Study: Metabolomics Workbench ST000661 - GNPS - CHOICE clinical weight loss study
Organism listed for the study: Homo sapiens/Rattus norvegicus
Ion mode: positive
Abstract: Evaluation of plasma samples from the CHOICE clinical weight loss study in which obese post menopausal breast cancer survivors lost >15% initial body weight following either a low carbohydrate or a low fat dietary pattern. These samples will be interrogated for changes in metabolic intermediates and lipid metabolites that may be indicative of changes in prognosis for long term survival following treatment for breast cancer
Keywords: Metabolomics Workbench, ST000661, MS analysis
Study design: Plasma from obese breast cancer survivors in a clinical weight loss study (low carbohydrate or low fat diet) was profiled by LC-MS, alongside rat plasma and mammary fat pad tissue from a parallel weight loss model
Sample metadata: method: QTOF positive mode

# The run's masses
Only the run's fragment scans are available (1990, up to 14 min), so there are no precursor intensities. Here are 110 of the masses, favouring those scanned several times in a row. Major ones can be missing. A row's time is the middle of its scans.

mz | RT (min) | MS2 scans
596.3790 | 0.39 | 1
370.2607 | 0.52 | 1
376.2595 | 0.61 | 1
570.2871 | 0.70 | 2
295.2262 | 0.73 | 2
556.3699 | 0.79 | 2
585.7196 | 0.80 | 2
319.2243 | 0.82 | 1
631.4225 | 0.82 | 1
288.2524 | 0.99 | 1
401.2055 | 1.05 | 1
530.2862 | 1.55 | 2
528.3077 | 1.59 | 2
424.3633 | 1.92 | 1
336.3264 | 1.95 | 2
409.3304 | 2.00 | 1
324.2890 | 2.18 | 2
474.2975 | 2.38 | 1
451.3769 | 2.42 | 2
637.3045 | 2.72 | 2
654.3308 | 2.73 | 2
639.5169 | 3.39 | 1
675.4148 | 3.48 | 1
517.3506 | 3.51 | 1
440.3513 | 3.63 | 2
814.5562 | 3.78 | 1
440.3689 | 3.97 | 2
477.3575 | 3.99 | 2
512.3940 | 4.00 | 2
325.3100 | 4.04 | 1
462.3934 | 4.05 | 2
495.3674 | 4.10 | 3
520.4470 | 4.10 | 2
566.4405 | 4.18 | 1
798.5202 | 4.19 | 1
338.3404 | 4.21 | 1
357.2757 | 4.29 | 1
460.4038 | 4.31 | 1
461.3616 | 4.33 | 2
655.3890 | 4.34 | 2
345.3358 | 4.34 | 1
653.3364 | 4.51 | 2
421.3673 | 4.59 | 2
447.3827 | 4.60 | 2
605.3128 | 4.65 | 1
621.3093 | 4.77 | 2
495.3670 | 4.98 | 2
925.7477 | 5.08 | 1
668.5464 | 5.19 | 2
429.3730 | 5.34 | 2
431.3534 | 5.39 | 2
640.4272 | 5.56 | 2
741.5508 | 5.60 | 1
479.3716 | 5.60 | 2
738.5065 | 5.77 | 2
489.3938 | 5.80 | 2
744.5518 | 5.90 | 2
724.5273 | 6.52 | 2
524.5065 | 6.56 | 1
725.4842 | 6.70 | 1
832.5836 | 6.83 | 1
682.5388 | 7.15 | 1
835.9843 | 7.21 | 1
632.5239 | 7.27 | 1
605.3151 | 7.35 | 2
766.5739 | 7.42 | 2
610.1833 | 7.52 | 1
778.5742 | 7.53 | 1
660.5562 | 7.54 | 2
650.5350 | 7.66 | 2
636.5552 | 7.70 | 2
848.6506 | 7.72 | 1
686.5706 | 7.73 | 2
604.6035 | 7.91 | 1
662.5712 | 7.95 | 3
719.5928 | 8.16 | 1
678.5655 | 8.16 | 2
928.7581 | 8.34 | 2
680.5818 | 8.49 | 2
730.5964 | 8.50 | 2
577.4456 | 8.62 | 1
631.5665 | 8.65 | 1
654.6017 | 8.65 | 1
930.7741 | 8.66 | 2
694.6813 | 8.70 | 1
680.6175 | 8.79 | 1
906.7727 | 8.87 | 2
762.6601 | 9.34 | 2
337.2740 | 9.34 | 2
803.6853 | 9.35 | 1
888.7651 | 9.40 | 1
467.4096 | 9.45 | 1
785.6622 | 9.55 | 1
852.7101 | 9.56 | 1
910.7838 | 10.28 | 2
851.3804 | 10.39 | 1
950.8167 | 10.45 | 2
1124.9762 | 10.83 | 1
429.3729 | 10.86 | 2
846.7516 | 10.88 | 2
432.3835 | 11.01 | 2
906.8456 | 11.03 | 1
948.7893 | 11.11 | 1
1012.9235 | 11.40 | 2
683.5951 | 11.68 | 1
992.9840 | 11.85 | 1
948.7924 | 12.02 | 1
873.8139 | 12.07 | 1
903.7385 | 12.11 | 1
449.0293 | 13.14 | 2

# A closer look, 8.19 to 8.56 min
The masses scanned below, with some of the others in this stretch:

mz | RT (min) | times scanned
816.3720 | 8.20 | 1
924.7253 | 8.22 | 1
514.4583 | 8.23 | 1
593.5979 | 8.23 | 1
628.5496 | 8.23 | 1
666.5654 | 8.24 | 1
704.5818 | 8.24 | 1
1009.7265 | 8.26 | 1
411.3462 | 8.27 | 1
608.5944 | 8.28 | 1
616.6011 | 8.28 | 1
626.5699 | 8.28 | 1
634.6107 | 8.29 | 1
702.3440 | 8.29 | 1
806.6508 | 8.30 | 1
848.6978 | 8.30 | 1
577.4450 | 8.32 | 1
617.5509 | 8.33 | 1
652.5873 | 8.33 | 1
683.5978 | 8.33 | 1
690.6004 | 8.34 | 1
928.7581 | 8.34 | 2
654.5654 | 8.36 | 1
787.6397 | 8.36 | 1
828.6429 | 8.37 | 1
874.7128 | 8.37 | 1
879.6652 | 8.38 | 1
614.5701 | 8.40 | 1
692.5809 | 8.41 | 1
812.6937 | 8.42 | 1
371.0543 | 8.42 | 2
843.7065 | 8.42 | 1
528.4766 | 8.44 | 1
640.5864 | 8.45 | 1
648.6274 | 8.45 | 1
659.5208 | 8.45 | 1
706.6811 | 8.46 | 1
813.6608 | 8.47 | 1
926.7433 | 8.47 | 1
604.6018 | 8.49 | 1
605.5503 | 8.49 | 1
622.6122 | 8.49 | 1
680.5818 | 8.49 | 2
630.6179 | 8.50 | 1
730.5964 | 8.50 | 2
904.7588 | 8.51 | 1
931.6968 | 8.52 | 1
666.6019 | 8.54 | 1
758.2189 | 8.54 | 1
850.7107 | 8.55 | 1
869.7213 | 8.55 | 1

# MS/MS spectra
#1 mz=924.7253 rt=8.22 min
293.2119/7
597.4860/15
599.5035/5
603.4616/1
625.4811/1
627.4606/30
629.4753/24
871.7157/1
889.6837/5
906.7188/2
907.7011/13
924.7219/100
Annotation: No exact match. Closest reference: TG 52:7 ([M+NH4]+ 866.7232), shifted by +58.0055 (+C2H2O2). So [M+NH4]+ of C57H94O8. The scaffold is a hypothesis.
Assigned peaks: 293.2119: C18H29O3+ | 597.4860: C39H65O4+ | 599.5035: C39H67O4+ | 627.4606: C39H63O6+ | 629.4753: C39H65O6+ | 907.7011: C57H95O8+ (NH3 lost) | 924.7219: C57H98NO8+ precursor

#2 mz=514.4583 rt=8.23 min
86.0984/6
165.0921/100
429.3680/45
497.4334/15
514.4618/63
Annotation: Tentative composition C34H60NO2+. A better scan would help confirm this. (p = 0.76).
Assigned peaks: 165.0921: C10H13O2+ | 497.4334: C34H57O2+ (NH3 lost) | 514.4618: C34H60NO2+ precursor

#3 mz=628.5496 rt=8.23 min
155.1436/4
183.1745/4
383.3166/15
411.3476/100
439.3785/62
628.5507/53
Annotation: triacylglycerol; TG 34:0; C37H70O6; [M+NH4]+. Sum composition; the individual chains are not resolved.
Assigned peaks: 383.3166: C23H43O4+ | 411.3476: C25H47O4+ | 439.3785: C27H51O4+ | 628.5507: C37H74NO6+ precursor

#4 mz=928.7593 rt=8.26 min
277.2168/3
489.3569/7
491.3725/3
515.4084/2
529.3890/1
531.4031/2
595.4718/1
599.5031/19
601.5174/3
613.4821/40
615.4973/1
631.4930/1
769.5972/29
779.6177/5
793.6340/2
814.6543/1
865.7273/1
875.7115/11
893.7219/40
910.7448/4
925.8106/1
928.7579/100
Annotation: Tentative composition C57H102NO8+.
Assigned peaks: 277.2168: C18H29O2+ | 489.3569: C30H49O5+ | 491.3725: C30H51O5+ | 515.4084: C33H55O4+ | 531.4031: C33H55O5+ | 599.5031: C39H67O4+ | 601.5174: C39H69O4+ | 613.4821: C39H65O5+ | 769.5972: C48H81O7+ | 875.7115: C57H95O6+ (2 H2O + NH3 lost) | 893.7219: C57H97O7+ (H2O + NH3 lost) | 928.7579: C57H102NO8+ precursor

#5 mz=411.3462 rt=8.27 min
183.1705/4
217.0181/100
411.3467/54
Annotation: The ion is C25H47O4+. Possibly formed in the source. Some main peaks are unassigned, so the spectrum may be mixed.

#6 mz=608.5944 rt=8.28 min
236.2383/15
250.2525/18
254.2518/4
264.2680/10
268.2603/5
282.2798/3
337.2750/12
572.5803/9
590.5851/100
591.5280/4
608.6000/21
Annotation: A weak lead: Cer 39:1;O2, C39H77NO3, [M+H]+. (p = 0.60).
Assigned peaks: 236.2383: C16H30N+ | 250.2525: C17H32N+ | 264.2680: C18H34N+ | 572.5803: C39H74NO+ (2 H2O lost) | 590.5851: C39H76NO2+ (H2O lost) | 608.6000: C39H78NO3+ precursor

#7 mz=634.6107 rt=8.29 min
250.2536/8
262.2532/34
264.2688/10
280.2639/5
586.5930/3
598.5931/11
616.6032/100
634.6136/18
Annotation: Ion C41H80NO3+, likely [M+H]+ of C41H79NO3; structure open. (p = 0.99).
Assigned peaks: 250.2536: C17H32N+ | 262.2532: C18H32N+ | 264.2688: C18H34N+ | 280.2639: C18H34NO+ | 598.5931: C41H76NO+ (2 H2O lost) | 616.6032: C41H78NO2+ (H2O lost) | 634.6136: C41H80NO3+ precursor

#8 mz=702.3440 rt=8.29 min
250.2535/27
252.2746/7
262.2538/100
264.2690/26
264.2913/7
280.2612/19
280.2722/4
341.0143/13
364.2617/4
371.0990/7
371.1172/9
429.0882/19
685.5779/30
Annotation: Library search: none. Ranked ion formulas (unconfirmed): C35H53NNaO12+, score 0.23.

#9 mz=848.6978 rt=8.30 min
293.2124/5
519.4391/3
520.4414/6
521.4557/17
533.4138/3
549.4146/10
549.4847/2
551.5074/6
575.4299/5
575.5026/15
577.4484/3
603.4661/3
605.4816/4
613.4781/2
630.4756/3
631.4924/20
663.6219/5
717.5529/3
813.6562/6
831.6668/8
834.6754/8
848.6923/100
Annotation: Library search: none. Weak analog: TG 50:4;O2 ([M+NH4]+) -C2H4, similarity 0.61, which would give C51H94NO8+. No confident formula.

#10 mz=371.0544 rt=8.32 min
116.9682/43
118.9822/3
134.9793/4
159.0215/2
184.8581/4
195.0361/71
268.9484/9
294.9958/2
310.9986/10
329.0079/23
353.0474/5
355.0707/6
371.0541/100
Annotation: Reads as metal adduct ion. (p = 0.78)

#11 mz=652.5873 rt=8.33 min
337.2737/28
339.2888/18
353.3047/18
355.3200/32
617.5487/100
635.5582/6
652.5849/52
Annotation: DG 37:2, C40H74O5, [M+NH4]+; diacylglycerol by its class-specific fragments. Sum composition; the individual chains are not resolved.
Assigned peaks: 337.2737: C21H37O3+ | 339.2888: C21H39O3+ | 353.3047: C22H41O3+ | 355.3200: C22H43O3+ | 617.5487: C40H73O4+ (H2O + NH3 lost) | 652.5849: C40H78NO5+ precursor

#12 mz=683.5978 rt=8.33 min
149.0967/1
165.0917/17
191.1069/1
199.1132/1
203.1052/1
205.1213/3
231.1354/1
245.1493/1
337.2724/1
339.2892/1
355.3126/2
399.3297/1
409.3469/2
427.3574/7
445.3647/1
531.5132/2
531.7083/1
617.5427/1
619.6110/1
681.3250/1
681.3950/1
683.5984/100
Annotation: Tentative composition C45H79O4+. (p = 0.73).
Assigned peaks: 149.0967: C10H13O+ | 165.0917: C10H13O2+ | 191.1069: C12H15O2+ | 199.1132: C14H15O+ | 337.2724: C21H37O3+ | 339.2892: C21H39O3+ | 409.3469: C29H45O+ | 427.3574: C29H47O2+ | 531.5132: C36H67O2+ | 683.5984: C45H79O4+ precursor

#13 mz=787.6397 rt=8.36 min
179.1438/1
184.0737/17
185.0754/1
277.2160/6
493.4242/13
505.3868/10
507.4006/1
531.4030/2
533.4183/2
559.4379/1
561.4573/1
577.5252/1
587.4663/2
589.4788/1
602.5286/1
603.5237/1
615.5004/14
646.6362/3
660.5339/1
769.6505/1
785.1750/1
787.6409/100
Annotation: Tentative composition C45H89NO7P+.

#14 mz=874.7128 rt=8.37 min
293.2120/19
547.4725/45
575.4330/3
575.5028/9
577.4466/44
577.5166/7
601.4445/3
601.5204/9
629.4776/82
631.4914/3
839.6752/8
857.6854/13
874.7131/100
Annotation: Tentative composition C53H96NO8+.
Assigned peaks: 293.2120: C18H29O3+ | 547.4725: C35H63O4+ | 575.5028: C37H67O4+ | 577.4466: C35H61O6+ | 601.5204: C39H69O4+ | 629.4776: C39H65O6+ | 839.6752: C53H91O7+ (H2O + NH3 lost) | 857.6854: C53H93O8+ (NH3 lost) | 874.7131: C53H96NO8+ precursor

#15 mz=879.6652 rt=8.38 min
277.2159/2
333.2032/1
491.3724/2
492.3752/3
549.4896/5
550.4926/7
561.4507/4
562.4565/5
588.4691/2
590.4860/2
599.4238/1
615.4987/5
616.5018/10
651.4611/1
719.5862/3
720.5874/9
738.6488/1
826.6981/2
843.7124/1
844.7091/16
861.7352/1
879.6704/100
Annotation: The ion is C53H92NaO8+. (p = 0.96). Likely class: Glycerolipids. Another ion of the same compound would help confirm this.
Assigned peaks: 333.2032: C18H30NaO4+ | 549.4896: C35H65O4+ | 651.4611: C39H64NaO6+ | 719.5862: C44H79O7+ | 879.6704: C53H92NaO8+ precursor

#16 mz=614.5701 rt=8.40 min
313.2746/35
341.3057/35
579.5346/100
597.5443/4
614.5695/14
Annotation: DG 16:0_18:0, C37H72O5, [M+NH4]+; diacylglycerol by its class-specific fragments. Branching and the place of the chain on the backbone are not determined.
Assigned peaks: 313.2746: C19H37O3+ | 341.3057: C21H41O3+ | 579.5346: C37H71O4+ (H2O + NH3 lost) | 614.5695: C37H76NO5+ precursor

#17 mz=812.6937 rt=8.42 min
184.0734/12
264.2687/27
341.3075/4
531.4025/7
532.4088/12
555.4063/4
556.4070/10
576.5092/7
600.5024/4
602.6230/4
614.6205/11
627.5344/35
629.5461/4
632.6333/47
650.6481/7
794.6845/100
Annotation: Ion C48H94NO8+, likely [M+H]+ of C48H93NO8; structure open. (p = 0.94). Likely class: Sphingolipids.
Assigned peaks: 264.2687: C18H34N+ | 632.6333: C42H82NO2+ | 650.6481: C42H84NO3+ | 794.6845: C48H92NO7+ (H2O lost)

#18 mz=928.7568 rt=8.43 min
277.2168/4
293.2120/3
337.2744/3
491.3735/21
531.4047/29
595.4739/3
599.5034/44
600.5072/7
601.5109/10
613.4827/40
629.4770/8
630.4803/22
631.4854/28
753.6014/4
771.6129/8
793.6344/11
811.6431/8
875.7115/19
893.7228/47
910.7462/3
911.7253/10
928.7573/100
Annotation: Tentative composition C57H102NO8+. (p = 0.90).
Assigned peaks: 277.2168: C18H29O2+ | 293.2120: C18H29O3+ | 337.2744: C21H37O3+ | 491.3735: C30H51O5+ | 531.4047: C33H55O5+ | 595.4739: C39H63O4+ | 599.5034: C39H67O4+ | 601.5109: C38H67NO4+• | 613.4827: C39H65O5+ | 629.4770: C39H65O6+ | 631.4854: C38H65NO6+• | 753.6014: C48H81O6+ | 771.6129: C48H83O7+ | 811.6431: C51H87O7+ | 875.7115: C57H95O6+ (2 H2O + NH3 lost) | 893.7228: C57H97O7+ (H2O + NH3 lost) | 910.7462: C57H100NO7+ (H2O lost) | 928.7573: C57H102NO8+ precursor

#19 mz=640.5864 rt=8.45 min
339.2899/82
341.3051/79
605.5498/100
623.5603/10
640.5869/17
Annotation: diacylglycerol; DG 18:0_18:1; C39H74O5; [M+NH4]+. Double-bond positions are not determined.
Assigned peaks: 339.2899: C21H39O3+ | 341.3051: C21H41O3+ | 605.5498: C39H73O4+ (H2O + NH3 lost) | 623.5603: C39H75O5+ (NH3 lost) | 640.5869: C39H78NO5+ precursor

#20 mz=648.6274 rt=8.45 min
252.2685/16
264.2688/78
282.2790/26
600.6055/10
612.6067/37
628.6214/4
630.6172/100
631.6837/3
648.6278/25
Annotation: Cer 18:1;O2/24:1, C42H81NO3, [M+H]+; ceramide by its class-specific fragments.
Assigned peaks: 252.2685: C17H34N+ | 264.2688: C18H34N+ | 282.2790: C18H36NO+ | 600.6055: C41H78NO+ (CH4O2 lost) | 612.6067: C42H78NO+ (2 H2O lost) | 630.6172: C42H80NO2+ (H2O lost) | 648.6278: C42H82NO3+ precursor

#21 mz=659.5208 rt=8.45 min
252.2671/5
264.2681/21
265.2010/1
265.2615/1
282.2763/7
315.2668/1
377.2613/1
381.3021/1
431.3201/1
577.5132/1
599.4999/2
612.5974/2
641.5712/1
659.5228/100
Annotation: Tentative composition C36H71N2O8+. (p = 0.56).
Assigned peaks: 264.2681: C18H34N+ | 577.5132: C32H69N2O6+ (C4H2O2 lost) | 599.4999: C34H67N2O6+ (C2H4O2 lost) | 659.5228: C36H71N2O8+ precursor

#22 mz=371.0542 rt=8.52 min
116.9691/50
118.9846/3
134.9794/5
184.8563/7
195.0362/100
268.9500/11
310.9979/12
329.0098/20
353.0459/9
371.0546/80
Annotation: Reads as metal adduct ion. (p = 0.78)

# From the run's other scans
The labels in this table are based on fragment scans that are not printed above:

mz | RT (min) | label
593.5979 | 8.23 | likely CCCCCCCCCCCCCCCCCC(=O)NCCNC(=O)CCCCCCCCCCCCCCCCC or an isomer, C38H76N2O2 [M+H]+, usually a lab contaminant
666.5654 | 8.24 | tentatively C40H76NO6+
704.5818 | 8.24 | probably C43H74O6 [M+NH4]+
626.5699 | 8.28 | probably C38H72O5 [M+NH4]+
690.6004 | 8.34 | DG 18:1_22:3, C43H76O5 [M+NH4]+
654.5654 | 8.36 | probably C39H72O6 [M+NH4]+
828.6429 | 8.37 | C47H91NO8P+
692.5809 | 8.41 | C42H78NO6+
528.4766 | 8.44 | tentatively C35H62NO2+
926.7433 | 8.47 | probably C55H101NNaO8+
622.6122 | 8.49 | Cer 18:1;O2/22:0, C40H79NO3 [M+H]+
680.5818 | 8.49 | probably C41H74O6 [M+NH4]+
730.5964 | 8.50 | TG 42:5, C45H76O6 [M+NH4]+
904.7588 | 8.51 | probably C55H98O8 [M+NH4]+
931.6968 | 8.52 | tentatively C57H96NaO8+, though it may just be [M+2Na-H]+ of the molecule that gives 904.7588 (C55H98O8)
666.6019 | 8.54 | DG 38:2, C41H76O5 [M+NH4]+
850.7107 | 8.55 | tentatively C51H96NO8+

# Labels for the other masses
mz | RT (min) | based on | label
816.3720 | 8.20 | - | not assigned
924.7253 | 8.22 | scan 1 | probably C57H94O8 [M+NH4]+
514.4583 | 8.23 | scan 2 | tentatively C34H60NO2+
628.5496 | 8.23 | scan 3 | TG 34:0, C37H70O6 [M+NH4]+
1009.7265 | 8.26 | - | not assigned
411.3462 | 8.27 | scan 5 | probably C25H47O4+ (the spectrum may be mixed)
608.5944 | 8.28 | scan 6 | tentatively Cer 39:1;O2, C39H77NO3 [M+H]+
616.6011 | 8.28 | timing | probably [M+H-H2O]+ of the molecule that gives 634.6107 (C41H79NO3)
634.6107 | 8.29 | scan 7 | probably C41H79NO3 [M+H]+
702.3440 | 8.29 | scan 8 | not assigned
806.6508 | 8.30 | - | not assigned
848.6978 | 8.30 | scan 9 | not assigned
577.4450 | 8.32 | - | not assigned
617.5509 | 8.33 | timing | probably [M+H-H2O]+ of the molecule that gives 652.5873 (DG 37:2)
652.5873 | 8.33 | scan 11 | DG 37:2, C40H74O5 [M+NH4]+
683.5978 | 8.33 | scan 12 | tentatively C45H79O4+
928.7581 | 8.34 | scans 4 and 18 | tentatively C57H102NO8+
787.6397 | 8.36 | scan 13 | perhaps an isotope peak of C45H89NO7P+
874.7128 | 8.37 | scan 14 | tentatively C53H96NO8+
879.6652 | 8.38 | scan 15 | probably C53H92NaO8+
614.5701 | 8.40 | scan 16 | DG 16:0_18:0, C37H72O5 [M+NH4]+
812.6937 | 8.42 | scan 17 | probably C48H93NO8 [M+H]+
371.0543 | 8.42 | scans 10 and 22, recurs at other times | probably a metal adduct ion (perhaps background, or a peak's tail)
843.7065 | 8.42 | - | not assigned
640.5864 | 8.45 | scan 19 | DG 18:0_18:1, C39H74O5 [M+NH4]+
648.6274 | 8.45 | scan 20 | Cer 18:1;O2/24:1, C42H81NO3 [M+H]+
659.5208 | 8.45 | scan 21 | tentatively C36H71N2O8+
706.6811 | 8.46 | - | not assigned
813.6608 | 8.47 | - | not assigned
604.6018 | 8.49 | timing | probably [M+H-H2O]+ of the molecule that gives 622.6122 (Cer 18:1;O2/22:0)
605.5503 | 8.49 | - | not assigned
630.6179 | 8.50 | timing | probably [M+H-H2O]+ of the molecule that gives 648.6274 (Cer 18:1;O2/24:1)
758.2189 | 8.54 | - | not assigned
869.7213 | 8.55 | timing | probably [M+H-H2O]+ of the molecule that gives 904.7588 (C55H98O8)

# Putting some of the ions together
- At 8.29 min, 2 masses probably come from one molecule, C41H79NO3: 634.6107 [M+H]+ and 616.6011 [M+H-H2O]+.
- At 8.33 min, 2 masses probably come from one molecule, DG 37:2 (C40H74O5): 652.5873 [M+NH4]+ and 617.5509 [M+H-H2O]+.
- At 8.45 min, 2 masses probably come from one molecule, Cer 18:1;O2/24:1 (C42H81NO3): 648.6274 [M+H]+ and 630.6179 [M+H-H2O]+.
- At 8.49 min, 2 masses probably come from one molecule, Cer 18:1;O2/22:0 (C40H79NO3): 622.6122 [M+H]+ and 604.6018 [M+H-H2O]+.
- At 8.51 min, 2 masses probably come from one molecule, C55H98O8: 904.7588 [M+NH4]+ and 869.7213 [M+H-H2O]+.